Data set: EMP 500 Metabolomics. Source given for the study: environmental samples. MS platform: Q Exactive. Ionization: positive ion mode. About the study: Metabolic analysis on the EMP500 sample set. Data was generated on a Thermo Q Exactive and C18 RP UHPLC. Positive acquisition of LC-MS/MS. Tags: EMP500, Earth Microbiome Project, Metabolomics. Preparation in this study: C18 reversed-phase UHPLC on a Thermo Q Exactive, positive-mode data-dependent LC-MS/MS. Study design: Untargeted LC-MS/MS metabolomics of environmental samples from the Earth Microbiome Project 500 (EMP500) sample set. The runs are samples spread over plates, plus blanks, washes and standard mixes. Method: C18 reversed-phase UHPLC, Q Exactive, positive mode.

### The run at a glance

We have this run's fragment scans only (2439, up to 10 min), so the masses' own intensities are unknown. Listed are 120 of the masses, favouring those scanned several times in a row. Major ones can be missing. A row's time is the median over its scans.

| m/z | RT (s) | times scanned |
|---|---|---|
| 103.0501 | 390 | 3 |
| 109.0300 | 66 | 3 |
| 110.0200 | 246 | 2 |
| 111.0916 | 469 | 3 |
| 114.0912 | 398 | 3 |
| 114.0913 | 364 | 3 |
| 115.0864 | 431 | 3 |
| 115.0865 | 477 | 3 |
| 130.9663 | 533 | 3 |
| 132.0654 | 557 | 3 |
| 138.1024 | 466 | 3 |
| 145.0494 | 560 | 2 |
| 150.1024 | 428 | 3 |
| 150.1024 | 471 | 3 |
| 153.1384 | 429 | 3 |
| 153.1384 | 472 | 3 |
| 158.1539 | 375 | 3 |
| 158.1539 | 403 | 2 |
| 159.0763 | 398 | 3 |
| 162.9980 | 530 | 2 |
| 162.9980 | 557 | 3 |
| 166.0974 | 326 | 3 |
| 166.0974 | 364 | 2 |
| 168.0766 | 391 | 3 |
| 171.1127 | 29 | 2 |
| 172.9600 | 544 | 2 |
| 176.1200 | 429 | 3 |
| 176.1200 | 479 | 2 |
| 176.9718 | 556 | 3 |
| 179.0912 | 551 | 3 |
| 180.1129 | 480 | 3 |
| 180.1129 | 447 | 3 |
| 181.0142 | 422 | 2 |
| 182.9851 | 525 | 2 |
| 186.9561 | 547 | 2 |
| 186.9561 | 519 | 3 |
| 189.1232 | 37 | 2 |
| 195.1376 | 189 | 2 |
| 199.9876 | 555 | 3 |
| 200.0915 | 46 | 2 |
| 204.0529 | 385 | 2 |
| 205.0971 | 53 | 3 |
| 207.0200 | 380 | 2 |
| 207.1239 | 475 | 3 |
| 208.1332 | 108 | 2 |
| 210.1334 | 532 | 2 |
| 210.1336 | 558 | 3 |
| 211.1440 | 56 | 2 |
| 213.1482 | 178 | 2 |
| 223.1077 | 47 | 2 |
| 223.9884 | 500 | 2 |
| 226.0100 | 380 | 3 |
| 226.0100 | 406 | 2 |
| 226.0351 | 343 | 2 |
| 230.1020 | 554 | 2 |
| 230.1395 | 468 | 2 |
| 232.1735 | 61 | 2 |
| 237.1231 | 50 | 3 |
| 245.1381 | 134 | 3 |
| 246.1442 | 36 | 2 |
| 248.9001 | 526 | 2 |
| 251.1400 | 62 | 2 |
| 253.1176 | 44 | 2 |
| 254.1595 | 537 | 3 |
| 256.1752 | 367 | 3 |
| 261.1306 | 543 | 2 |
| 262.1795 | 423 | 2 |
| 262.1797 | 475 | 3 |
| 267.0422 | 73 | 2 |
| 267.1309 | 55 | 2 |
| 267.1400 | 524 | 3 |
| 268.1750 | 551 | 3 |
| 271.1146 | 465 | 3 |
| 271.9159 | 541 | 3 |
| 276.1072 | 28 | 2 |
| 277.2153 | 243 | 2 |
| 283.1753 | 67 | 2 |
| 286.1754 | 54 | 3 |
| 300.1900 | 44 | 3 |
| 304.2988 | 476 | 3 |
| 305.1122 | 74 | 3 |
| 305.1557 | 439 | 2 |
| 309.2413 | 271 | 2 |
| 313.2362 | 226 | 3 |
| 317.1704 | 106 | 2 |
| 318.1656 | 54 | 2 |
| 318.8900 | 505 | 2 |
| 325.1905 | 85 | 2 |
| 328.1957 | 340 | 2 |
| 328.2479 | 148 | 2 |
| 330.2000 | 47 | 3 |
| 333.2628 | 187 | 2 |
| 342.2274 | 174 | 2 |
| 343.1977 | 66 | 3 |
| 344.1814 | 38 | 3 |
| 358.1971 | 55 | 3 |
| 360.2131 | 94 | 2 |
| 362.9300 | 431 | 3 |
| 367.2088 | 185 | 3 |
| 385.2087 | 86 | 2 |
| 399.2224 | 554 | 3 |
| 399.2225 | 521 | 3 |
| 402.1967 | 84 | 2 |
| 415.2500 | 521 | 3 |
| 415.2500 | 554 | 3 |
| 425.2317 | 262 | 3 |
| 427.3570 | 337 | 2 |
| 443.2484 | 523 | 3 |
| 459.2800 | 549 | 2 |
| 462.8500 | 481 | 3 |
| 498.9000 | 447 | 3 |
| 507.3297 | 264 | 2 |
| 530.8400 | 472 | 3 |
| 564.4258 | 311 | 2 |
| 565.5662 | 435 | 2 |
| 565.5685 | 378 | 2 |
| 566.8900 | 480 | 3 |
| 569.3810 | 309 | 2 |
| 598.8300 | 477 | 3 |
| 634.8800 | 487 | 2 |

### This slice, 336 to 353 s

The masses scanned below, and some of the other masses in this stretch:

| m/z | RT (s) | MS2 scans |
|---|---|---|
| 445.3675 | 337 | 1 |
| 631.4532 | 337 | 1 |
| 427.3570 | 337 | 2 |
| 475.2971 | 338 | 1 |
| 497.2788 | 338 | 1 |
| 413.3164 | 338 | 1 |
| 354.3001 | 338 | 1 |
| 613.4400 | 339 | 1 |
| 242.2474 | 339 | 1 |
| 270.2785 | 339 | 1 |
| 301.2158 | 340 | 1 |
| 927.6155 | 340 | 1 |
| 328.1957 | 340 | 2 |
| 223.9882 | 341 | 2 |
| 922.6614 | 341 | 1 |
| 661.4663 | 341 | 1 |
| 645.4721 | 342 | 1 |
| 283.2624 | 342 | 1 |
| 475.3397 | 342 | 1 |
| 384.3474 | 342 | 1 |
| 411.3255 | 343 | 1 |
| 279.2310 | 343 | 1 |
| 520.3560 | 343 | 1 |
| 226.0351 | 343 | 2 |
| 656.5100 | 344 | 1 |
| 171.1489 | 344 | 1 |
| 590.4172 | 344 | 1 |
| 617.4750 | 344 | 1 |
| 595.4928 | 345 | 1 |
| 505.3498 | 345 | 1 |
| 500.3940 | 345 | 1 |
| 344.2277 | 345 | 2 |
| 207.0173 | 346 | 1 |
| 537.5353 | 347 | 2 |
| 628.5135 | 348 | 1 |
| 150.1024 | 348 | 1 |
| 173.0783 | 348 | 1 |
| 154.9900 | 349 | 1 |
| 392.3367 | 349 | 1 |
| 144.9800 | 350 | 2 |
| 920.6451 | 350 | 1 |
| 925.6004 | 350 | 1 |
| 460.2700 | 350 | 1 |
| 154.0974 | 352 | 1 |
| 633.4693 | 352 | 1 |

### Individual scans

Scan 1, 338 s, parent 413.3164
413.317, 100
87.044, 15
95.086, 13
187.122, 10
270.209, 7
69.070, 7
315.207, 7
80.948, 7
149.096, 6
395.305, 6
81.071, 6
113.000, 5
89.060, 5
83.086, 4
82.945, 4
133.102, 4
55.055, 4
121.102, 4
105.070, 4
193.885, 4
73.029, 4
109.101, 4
Tentative composition C26H41N2O2+. Estimated probability 0.58.
Possible structures for C26H40N2O2 [M+H]+ (probability): 0.26 Cc1cnn(CC(=O)C2CCC3C4CCC5CC(C)(O)CCC5(C)C4CCC23C)c1; 0.04 Cc1cncn1CC(=O)C1CCC2C3CCC4CC(C)(O)CCC4(C)C3CCC12C; 0.70 something else
Assigned peaks: 55.055 C4H7+; 69.070 C5H9+; 73.029 C3H5O2+; 81.071 C6H9+; 83.086 C6H11+; 87.044 C4H7O2+; 95.086 C7H11+; 105.070 C8H9+; 109.101 C8H13+; 121.102 C9H13+; 133.102 C10H13+; 149.096 C10H13O+; 187.122 C12H15N2+; 270.209 C18H26N2+•; 315.207 C19H27N2O2+ (C7H14 lost); 395.305 C26H39N2O+ (H2O lost); 413.317 precursor

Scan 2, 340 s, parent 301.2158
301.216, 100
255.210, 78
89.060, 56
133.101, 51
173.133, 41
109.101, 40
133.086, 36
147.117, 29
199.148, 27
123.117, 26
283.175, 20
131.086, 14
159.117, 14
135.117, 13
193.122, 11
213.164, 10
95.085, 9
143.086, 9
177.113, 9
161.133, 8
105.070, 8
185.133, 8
Level 3: C20H28O2 | [M+H]+ | dehydroabietic acid or isomer | CC(C)c1ccc2c(c1)CCC1C(C)(C(=O)O)CCCC21C. (Lipids and lipid-like molecules / Prenol lipids).
Assigned peaks: 95.085 C7H11+; 109.101 C8H13+; 123.117 C9H15+; 131.086 C10H11+; 133.101 C10H13+; 135.117 C10H15+; 143.086 C11H11+; 147.117 C11H15+; 159.117 C12H15+; 161.133 C12H17+; 173.133 C13H17+; 185.133 C14H17+; 193.122 C12H17O2+; 199.148 C15H19+; 213.164 C16H21+ (C4H8O2 lost); 255.210 C19H27+ (CH2O2 lost); 301.216 precursor

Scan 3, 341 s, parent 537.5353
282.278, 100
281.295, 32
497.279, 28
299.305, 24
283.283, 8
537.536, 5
[M+H]+ of C34H68N2O2; a weak lead is N-[2-(hexadecanoylamino)ethyl]hexadecanamide, CCCCCCCCCCCCCCCC(=O)NCCNC(=O)CCCCCCCCCCCCCCC or something close to it. Estimated probability 0.67. Likely class: Fatty Acyls.
Assigned peaks: 281.295 C18H37N2+; 282.278 C18H36NO+; 299.305 C18H39N2O+; 537.536 precursor

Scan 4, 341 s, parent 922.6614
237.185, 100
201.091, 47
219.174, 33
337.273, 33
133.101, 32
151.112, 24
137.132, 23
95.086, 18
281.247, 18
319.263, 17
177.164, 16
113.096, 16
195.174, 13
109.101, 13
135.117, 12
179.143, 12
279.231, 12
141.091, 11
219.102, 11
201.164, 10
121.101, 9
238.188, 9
Fragments with one fitting formula: 137.132 C10H17+, 135.117 C10H15+, 133.101 C10H13+, 121.101 C9H13+, 109.101 C8H13+, 95.086 C7H11+. No formula scored well. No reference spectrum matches.

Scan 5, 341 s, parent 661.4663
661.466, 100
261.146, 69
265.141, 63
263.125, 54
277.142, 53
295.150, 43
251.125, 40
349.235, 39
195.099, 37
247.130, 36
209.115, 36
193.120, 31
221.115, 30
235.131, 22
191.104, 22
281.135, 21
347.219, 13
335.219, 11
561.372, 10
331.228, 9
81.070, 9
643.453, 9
Tentative composition C37H66NaO8+. This ion alone may not settle the call. Estimated probability 0.62.
Assigned peaks: 81.070 C6H9+; 191.104 C10H16NaO2+; 193.120 C10H18NaO2+; 195.099 C9H16NaO3+; 209.115 C10H18NaO3+; 221.115 C11H18NaO3+; 235.131 C12H20NaO3+; 247.130 C13H20NaO3+; 251.125 C12H20NaO4+; 261.146 C14H22NaO3+; 263.125 C13H20NaO4+; 265.141 C13H22NaO4+; 277.142 C14H22NaO4+; 281.135 C13H22NaO5+; 295.150 C14H24NaO5+; 331.228 C21H31O3+; 335.219 C18H32NaO4+; 347.219 C19H32NaO4+; 643.453 C37H64NaO7+ (H2O lost); 661.466 precursor

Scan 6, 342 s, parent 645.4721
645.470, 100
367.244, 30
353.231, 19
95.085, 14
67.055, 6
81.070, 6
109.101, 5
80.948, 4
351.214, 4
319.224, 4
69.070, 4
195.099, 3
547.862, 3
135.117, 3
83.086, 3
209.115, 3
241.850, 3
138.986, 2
Fragments with one fitting formula: 135.117 C10H15+, 109.101 C8H13+, 95.085 C7H11+, 83.086 C6H11+, 81.070 C6H9+, 69.070 C5H9+, 67.055 C5H7+. No formula scored well. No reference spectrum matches.

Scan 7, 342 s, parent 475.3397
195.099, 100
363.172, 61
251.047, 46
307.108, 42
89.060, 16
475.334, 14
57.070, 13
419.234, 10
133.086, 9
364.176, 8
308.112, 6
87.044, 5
Fragments with one fitting formula: 133.086 C6H13O3+, 89.060 C4H9O2+, 87.044 C4H7O2+, 57.070 C4H9+. Commonly read as 89.060 (polyethylene glycol unit), though other structures fit. No formula scored well. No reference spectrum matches.

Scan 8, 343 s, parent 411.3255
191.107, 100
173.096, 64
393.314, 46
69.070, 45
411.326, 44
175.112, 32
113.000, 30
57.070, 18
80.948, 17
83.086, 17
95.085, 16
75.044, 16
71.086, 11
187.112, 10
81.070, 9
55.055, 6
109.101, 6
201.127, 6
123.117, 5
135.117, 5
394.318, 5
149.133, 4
The ion is C28H43O2+. This scan alone may not settle the call. Estimated probability 0.97.
Assigned peaks: 55.055 C4H7+; 57.070 C4H9+; 69.070 C5H9+; 71.086 C5H11+; 75.044 C3H7O2+; 81.070 C6H9+; 83.086 C6H11+; 95.085 C7H11+; 109.101 C8H13+; 123.117 C9H15+; 135.117 C10H15+; 149.133 C11H17+; 173.096 C12H13O+; 175.112 C12H15O+; 187.112 C13H15O+; 191.107 C12H15O2+; 201.127 C14H17O+; 393.314 C28H41O+ (H2O lost); 411.326 precursor

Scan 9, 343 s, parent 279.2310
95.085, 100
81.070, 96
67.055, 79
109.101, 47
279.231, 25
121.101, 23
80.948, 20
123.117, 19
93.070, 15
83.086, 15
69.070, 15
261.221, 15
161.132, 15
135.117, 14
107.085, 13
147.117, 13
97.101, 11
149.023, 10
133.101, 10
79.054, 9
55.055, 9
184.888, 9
The ion is C18H31O2+. Estimated probability 1.00.
Assigned peaks: 55.055 C4H7+; 67.055 C5H7+; 69.070 C5H9+; 79.054 C6H7+; 81.070 C6H9+; 83.086 C6H11+; 93.070 C7H9+; 95.085 C7H11+; 97.101 C7H13+; 107.085 C8H11+; 109.101 C8H13+; 121.101 C9H13+; 123.117 C9H15+; 133.101 C10H13+; 135.117 C10H15+; 147.117 C11H15+; 161.132 C12H17+; 261.221 C18H29O+ (H2O lost); 279.231 precursor

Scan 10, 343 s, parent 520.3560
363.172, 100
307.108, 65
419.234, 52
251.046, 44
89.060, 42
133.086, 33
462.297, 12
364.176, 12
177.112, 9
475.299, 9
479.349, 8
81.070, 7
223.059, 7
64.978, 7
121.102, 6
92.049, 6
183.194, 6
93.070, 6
[M+NH4]+ of C30H47O4P; best candidate, uncertain: bis(2,4-ditert-butylphenyl) ethyl phosphate, CCOP(=O)(Oc1ccc(C(C)(C)C)cc1C(C)(C)C)Oc1ccc(C(C)(C)C)cc1C(C)(C)C. Estimated probability 0.61.
Possible structures for C30H47O4P [M+NH4]+ (probability): 0.61 bis(2,4-ditert-butylphenyl) ethyl phosphate, CCOP(=O)(Oc1ccc(C(C)(C)C)cc1C(C)(C)C)Oc1ccc(C(C)(C)C)cc1C(C)(C)C; 0.39 something else
Assigned peaks: 81.070 C6H9+; 93.070 C7H9+; 121.102 C9H13+; 251.046 C12H12O4P+; 307.108 C16H20O4P+; 363.172 C20H28O4P+; 419.234 C24H36O4P+; 475.299 C28H44O4P+ (C2H7N lost)

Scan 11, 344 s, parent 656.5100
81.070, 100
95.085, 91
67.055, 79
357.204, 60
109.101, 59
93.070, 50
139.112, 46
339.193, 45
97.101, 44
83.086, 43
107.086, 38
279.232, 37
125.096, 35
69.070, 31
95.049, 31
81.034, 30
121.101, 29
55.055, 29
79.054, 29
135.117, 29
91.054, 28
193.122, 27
C37H70NO8+; most likely C37H66O8 as [M+NH4]+. No structure assigned. Estimated probability 0.75.
Assigned peaks: 55.055 C4H7+; 67.055 C5H7+; 69.070 C5H9+; 79.054 C6H7+; 81.034 C5H5O+; 81.070 C6H9+; 83.086 C6H11+; 91.054 C7H7+; 93.070 C7H9+; 95.049 C6H7O+; 95.085 C7H11+; 97.101 C7H13+; 107.086 C8H11+; 109.101 C8H13+; 121.101 C9H13+; 125.096 C8H13O+; 135.117 C10H15+; 139.112 C9H15O+; 193.122 C12H17O2+; 279.232 C18H31O2+

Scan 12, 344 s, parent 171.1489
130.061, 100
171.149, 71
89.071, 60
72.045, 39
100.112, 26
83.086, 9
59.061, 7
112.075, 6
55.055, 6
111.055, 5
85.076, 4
C9H19N2O+; most likely C9H18N2O as [M+H]+. No structure assigned. Estimated probability 0.91.
Possible structures for C9H18N2O [M+H]+ (probability): 0.21 3-amino-N-cyclohexylpropanamide, NCCC(=O)NC1CCCCC1; 0.05 3-amino-N-(1-methylcyclopentyl)propanamide, CC1(NC(=O)CCN)CCCC1; 0.03 2-amino-N-cyclohexylpropanamide, CC(N)C(=O)NC1CCCCC1; 0.03 3-Cyclohexyl-1,1-dimethylurea, CN(C)C(=O)NC1CCCCC1; 0.68 something else
Assigned peaks: 55.055 C4H7+; 59.061 C2H7N2+; 72.045 C3H6NO+ (C6H13N lost); 83.086 C6H11+ (C3H8N2O lost); 85.076 C4H9N2+ (C5H10O lost); 89.071 C3H9N2O+ (C6H10 lost); 100.112 C6H14N+ (C3H5NO lost); 112.075 C6H10NO+ (C3H9N lost); 171.149 precursor

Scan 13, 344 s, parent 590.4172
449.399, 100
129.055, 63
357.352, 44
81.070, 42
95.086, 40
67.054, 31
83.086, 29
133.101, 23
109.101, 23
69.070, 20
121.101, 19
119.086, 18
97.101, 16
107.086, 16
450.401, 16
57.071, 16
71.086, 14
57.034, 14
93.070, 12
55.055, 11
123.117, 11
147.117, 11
Tentative composition C31H61NO7P+. Estimated probability 0.90. Likely class: Glycerophospholipids.
Assigned peaks: 55.055 C4H7+; 57.034 C3H5O+; 57.071 C4H9+; 67.054 C5H7+; 69.070 C5H9+; 71.086 C5H11+; 81.070 C6H9+; 83.086 C6H11+; 93.070 C7H9+; 95.086 C7H11+; 97.101 C7H13+; 107.086 C8H11+; 109.101 C8H13+; 119.086 C9H11+; 121.101 C9H13+; 123.117 C9H15+; 129.055 C6H9O3+; 133.101 C10H13+; 147.117 C11H15+; 357.352 C26H45+; 449.399 C29H53O3+

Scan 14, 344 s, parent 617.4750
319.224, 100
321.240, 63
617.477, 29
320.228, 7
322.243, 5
C36H66NaO6+; most likely C36H66O6 as [M+Na]+. No structure assigned. Estimated probability 0.77.
Assigned peaks: 319.224 C18H32NaO3+; 321.240 C18H34NaO3+; 617.477 precursor

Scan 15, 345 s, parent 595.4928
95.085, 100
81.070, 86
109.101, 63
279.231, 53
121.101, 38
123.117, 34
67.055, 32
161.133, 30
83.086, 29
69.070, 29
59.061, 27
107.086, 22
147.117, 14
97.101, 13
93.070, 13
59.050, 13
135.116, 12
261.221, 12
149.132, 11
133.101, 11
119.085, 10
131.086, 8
Elutes with scan 14, and together they fit one molecule, C36H66O6, as [M+Na]+ there and [M+H]+ here. So this ion is probably C36H67O6+.
Assigned peaks: 59.050 C3H7O+; 67.055 C5H7+; 69.070 C5H9+; 81.070 C6H9+; 83.086 C6H11+; 93.070 C7H9+; 95.085 C7H11+; 97.101 C7H13+; 107.086 C8H11+; 109.101 C8H13+; 119.085 C9H11+; 121.101 C9H13+; 123.117 C9H15+; 131.086 C10H11+; 133.101 C10H13+; 135.116 C10H15+; 147.117 C11H15+; 149.132 C11H17+; 161.133 C12H17+; 261.221 C18H29O+; 279.231 C18H31O2+

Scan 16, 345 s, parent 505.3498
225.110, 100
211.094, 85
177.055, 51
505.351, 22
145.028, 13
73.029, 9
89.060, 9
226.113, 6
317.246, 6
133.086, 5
C28H50NaO6+; most likely C28H50O6 as [M+Na]+. No structure assigned. This ion alone may not settle the call. Estimated probability 0.92.
Assigned peaks: 73.029 C3H5O2+; 145.028 C9H5O2+; 177.055 C10H9O3+; 211.094 C9H16NaO4+; 225.110 C10H18NaO4+; 505.351 precursor

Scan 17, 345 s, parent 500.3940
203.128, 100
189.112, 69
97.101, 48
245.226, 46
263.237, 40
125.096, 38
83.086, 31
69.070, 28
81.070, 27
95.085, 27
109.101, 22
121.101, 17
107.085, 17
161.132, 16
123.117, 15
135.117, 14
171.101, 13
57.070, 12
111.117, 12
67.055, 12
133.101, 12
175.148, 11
Comes out with scan 16, and the two masses fit one molecule, C28H50O6, as [M+Na]+ there and [M+NH4]+ here. So this ion is probably C28H54NO6+.
Assigned peaks: 57.070 C4H9+; 67.055 C5H7+; 69.070 C5H9+; 81.070 C6H9+; 83.086 C6H11+; 95.085 C7H11+; 97.101 C7H13+; 107.085 C8H11+; 109.101 C8H13+; 111.117 C8H15+; 121.101 C9H13+; 123.117 C9H15+; 125.096 C8H13O+; 133.101 C10H13+; 135.117 C10H15+; 161.132 C12H17+; 171.101 C9H15O3+; 175.148 C13H19+; 189.112 C9H17O4+; 203.128 C10H19O4+; 245.226 C18H29+; 263.237 C18H31O+

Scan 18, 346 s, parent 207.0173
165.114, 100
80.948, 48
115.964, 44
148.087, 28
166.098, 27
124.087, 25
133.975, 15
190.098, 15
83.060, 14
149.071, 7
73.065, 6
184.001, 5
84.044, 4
Fragments with one fitting formula: 83.060 C4H7N2+. No formula scored well. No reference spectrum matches.

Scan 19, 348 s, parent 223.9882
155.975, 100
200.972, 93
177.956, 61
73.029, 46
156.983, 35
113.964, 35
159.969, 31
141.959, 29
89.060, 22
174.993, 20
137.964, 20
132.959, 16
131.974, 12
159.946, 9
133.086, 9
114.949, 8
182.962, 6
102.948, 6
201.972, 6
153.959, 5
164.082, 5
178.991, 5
Likely inorganic or metal-containing ion. Estimated probability 0.80.

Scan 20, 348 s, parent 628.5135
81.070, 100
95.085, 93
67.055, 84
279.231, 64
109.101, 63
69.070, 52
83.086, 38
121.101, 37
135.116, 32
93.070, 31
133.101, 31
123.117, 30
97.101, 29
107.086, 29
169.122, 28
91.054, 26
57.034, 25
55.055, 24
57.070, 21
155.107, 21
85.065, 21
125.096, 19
C36H70NO7+; most likely C36H66O7 as [M+NH4]+. No structure assigned. Estimated probability 0.92.
Assigned peaks: 55.055 C4H7+; 57.034 C3H5O+; 57.070 C4H9+; 67.055 C5H7+; 69.070 C5H9+; 81.070 C6H9+; 83.086 C6H11+; 85.065 C5H9O+; 91.054 C7H7+; 93.070 C7H9+; 95.085 C7H11+; 97.101 C7H13+; 107.086 C8H11+; 109.101 C8H13+; 121.101 C9H13+; 123.117 C9H15+; 125.096 C8H13O+; 133.101 C10H13+; 135.116 C10H15+; 155.107 C9H15O2+; 169.122 C10H17O2+; 279.231 C18H31O2+

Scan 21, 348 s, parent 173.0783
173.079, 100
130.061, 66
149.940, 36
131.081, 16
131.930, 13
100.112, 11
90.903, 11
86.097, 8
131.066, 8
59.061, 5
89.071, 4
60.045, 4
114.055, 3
Fragments with one fitting formula: 131.081 C5H11N2O2+. No formula scored well. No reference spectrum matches.

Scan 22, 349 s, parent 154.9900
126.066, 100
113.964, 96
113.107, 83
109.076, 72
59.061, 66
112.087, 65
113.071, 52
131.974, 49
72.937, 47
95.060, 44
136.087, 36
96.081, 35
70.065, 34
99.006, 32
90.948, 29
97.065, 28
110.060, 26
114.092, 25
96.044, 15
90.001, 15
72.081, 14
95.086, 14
Probably not a sample metabolite as such: iron adduct ion, FeC4H7N2O+. Estimated probability 0.93.

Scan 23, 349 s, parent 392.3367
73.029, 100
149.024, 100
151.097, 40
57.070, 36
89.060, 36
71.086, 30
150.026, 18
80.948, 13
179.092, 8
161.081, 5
C21H46NO5+; most likely C21H42O5 as [M+NH4]+. No structure assigned. Estimated probability 0.78.
Possible structures for C21H42O5 [M+NH4]+ (probability): 0.19 CCCCCCCCCCCCCCOCCOCCOCCOC=O (in silico); 0.81 something else
Assigned peaks: 57.070 C4H9+; 71.086 C5H11+; 73.029 C3H5O2+; 151.097 C6H15O4+; 161.081 C7H13O4+; 179.092 C7H15O5+

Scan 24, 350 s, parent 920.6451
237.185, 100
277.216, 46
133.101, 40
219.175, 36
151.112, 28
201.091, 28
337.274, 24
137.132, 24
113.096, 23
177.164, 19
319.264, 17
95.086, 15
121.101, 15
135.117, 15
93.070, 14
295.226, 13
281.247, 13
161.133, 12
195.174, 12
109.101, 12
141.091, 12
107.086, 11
Fragments with one fitting formula: 161.133 C12H17+, 151.112 C10H15O+, 141.091 C8H13O2+, 137.132 C10H17+, 135.117 C10H15+, 133.101 C10H13+, 121.101 C9H13+, 109.101 C8H13+, 107.086 C8H11+, 95.086 C7H11+, 93.070 C7H9+. No formula scored well. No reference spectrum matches.

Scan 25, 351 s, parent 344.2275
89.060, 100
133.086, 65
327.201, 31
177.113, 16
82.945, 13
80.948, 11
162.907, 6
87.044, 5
Best structure, with high confidence: heptaethylene glycol, OCCOCCOCCOCCOCCOCCOCCO (C14H30O8, [M+NH4]+). Estimated probability 0.95.
Possible structures for C14H30O8 [M+NH4]+ (probability): 0.95 heptaethylene glycol, OCCOCCOCCOCCOCCOCCOCCO; 0.05 something else
Assigned peaks: 87.044 C4H7O2+; 89.060 C4H9O2+ (piece *CCOCCO); 133.086 C6H13O3+ (piece *CCOCCOCCO); 177.113 C8H17O4+ (piece *CCOCCOCCOCCO); 327.201 C14H31O8+ (NH3 lost)

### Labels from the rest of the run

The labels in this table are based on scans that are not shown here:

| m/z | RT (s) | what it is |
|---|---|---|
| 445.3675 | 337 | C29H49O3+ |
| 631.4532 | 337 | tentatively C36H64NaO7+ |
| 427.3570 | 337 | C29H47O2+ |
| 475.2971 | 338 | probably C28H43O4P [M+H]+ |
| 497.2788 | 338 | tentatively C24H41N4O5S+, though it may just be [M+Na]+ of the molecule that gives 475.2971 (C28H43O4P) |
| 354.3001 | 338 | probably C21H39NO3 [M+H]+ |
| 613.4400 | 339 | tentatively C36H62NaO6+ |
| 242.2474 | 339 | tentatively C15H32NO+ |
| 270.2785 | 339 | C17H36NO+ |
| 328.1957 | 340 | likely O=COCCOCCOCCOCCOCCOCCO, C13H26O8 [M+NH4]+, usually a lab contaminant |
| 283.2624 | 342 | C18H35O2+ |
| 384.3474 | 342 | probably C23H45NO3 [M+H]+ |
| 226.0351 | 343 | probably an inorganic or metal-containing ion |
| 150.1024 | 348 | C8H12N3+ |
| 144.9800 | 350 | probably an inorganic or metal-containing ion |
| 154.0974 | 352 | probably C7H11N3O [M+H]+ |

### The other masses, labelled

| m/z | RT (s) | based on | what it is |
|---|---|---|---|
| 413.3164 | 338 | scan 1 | tentatively C26H41N2O2+ |
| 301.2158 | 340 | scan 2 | tentatively dehydroabietic acid or an isomer, C20H28O2 [M+H]+ |
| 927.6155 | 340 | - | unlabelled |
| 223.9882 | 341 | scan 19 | probably an inorganic or metal-containing ion |
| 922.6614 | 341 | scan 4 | unlabelled |
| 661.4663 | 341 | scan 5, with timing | probably [M+Na]+ of the molecule that gives 656.5100 (C37H66O8) |
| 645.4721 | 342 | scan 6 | unlabelled |
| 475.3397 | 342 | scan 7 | unlabelled |
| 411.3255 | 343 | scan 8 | probably C28H43O2+ |
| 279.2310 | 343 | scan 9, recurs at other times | C18H31O2+ (perhaps background, or a peak's tail) |
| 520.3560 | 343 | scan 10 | tentatively bis(2,4-ditert-butylphenyl) ethyl phosphate, C30H47O4P [M+NH4]+, usually a lab contaminant |
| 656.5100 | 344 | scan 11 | probably C37H66O8 [M+NH4]+ |
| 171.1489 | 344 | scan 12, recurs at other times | probably C9H18N2O [M+H]+ (perhaps background, or a peak's tail) |
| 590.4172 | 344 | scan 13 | tentatively C31H61NO7P+ |
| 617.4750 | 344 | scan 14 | probably C36H66O6 [M+Na]+ |
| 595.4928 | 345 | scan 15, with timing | probably [M+H]+ of the molecule that gives 617.4750 (C36H66O6) |
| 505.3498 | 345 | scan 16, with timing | probably [M+Na]+ of the molecule that gives 500.3940 (C28H50O6) |
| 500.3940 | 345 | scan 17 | probably C28H50O6 [M+NH4]+ |
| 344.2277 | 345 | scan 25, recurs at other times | heptaethylene glycol, C14H30O8 [M+NH4]+, usually a lab contaminant (perhaps background, or a peak's tail) |
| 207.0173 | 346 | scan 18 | unlabelled |
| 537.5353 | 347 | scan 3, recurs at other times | tentatively N-[2-(hexadecanoylamino)ethyl]hexadecanamide or an isomer, C34H68N2O2 [M+H]+, usually a lab contaminant (perhaps background, or a peak's tail) |
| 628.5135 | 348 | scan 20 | probably C36H66O7 [M+NH4]+ |
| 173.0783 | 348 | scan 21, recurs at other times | unlabelled (perhaps background, or a peak's tail) |
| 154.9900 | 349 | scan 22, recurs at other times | probably an iron adduct ion (perhaps background, or a peak's tail) |
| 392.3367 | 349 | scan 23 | probably C21H42O5 [M+NH4]+ |
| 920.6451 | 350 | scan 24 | unlabelled |
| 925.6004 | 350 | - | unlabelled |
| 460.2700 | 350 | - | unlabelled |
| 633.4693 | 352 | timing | probably [M+Na]+ of the molecule that gives 628.5135 (C36H66O7) |

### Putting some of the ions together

- At 344 s, 2 masses probably come from one molecule, C37H66O8: 656.5100 [M+NH4]+ and 661.4663 [M+Na]+.
- At 344 s, 2 masses probably come from one molecule, C36H66O6: 617.4750 [M+Na]+ and 595.4928 [M+H]+.
- At 345 s, 2 masses probably come from one molecule, C28H50O6: 500.3940 [M+NH4]+ and 505.3498 [M+Na]+.
- At 348 s, 2 masses probably come from one molecule, C36H66O7: 628.5135 [M+NH4]+ and 633.4693 [M+Na]+.